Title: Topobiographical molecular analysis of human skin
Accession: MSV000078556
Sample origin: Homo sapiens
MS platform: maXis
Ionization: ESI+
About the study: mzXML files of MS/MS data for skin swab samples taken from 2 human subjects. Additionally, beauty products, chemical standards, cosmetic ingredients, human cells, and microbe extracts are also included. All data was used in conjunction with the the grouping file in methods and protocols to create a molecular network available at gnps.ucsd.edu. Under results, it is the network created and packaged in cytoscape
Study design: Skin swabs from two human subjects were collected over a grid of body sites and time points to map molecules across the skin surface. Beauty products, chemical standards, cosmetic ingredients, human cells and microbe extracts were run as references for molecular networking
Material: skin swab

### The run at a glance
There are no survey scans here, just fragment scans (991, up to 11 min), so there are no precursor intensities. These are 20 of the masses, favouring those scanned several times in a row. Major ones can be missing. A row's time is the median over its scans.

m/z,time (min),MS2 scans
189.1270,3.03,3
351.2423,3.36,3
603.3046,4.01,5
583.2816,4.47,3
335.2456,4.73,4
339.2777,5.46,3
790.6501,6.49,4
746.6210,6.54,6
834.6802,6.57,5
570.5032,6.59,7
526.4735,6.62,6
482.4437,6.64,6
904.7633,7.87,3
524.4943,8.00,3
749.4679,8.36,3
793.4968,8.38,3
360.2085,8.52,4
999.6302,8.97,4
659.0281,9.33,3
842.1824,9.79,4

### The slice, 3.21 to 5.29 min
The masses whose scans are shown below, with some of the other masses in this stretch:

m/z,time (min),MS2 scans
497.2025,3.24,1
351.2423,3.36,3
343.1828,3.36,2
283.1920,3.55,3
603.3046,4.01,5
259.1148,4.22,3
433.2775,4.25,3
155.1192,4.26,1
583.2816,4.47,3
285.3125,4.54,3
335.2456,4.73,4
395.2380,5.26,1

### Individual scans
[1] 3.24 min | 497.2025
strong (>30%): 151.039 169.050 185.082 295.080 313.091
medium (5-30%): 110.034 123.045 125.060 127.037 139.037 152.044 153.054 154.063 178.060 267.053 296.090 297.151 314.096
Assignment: Ion formula probably C24H33O11+. Estimated probability 0.57.
Fragment ions: 313.091 C14H17O8+; 297.151 C12H25O8+; 295.080 C14H15O7+; 185.082 C9H13O4+; 169.050 C8H9O4+; 153.054 C8H9O3+; 151.039 C8H7O3+; 139.037 C7H7O3+; 127.037 C6H7O3+; 125.060 C7H9O2+; 123.045 C7H7O2+

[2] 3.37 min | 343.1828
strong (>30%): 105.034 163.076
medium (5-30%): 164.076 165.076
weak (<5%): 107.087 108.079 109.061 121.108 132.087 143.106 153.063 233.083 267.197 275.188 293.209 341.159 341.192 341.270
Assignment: Ion formula probably C20H24FN2O2+. Estimated probability 0.59.
Fragment ions: 163.076 C10H11O2+

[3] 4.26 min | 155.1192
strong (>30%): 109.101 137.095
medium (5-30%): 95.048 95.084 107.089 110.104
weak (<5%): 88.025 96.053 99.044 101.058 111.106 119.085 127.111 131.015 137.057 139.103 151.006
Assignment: Likely formula C8H14N2O ([M+H]+, ion C8H15N2O+).

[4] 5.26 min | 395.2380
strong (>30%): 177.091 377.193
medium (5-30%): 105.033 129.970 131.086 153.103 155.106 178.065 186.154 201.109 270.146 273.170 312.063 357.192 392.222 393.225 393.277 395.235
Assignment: Ion formula probably C22H35O6+. This ion alone may not settle the call. Estimated probability 0.56.
Fragment ions: 273.170 C14H25O5+; 201.109 C10H17O4+; 177.091 C11H13O2+; 155.106 C9H15O2+; 131.086 C10H11+; 105.033 C7H5O+

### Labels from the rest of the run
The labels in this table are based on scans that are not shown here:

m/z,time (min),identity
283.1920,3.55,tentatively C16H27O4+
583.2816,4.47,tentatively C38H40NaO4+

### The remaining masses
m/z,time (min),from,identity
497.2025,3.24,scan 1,tentatively C24H33O11+
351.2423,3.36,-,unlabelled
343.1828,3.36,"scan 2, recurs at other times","tentatively C20H24FN2O2+ (perhaps background, or a peak's tail)"
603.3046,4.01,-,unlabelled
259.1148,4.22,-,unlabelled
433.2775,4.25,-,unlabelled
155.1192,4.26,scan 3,probably C8H14N2O [M+H]+
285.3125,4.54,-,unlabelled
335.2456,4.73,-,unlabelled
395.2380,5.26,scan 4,tentatively C22H35O6+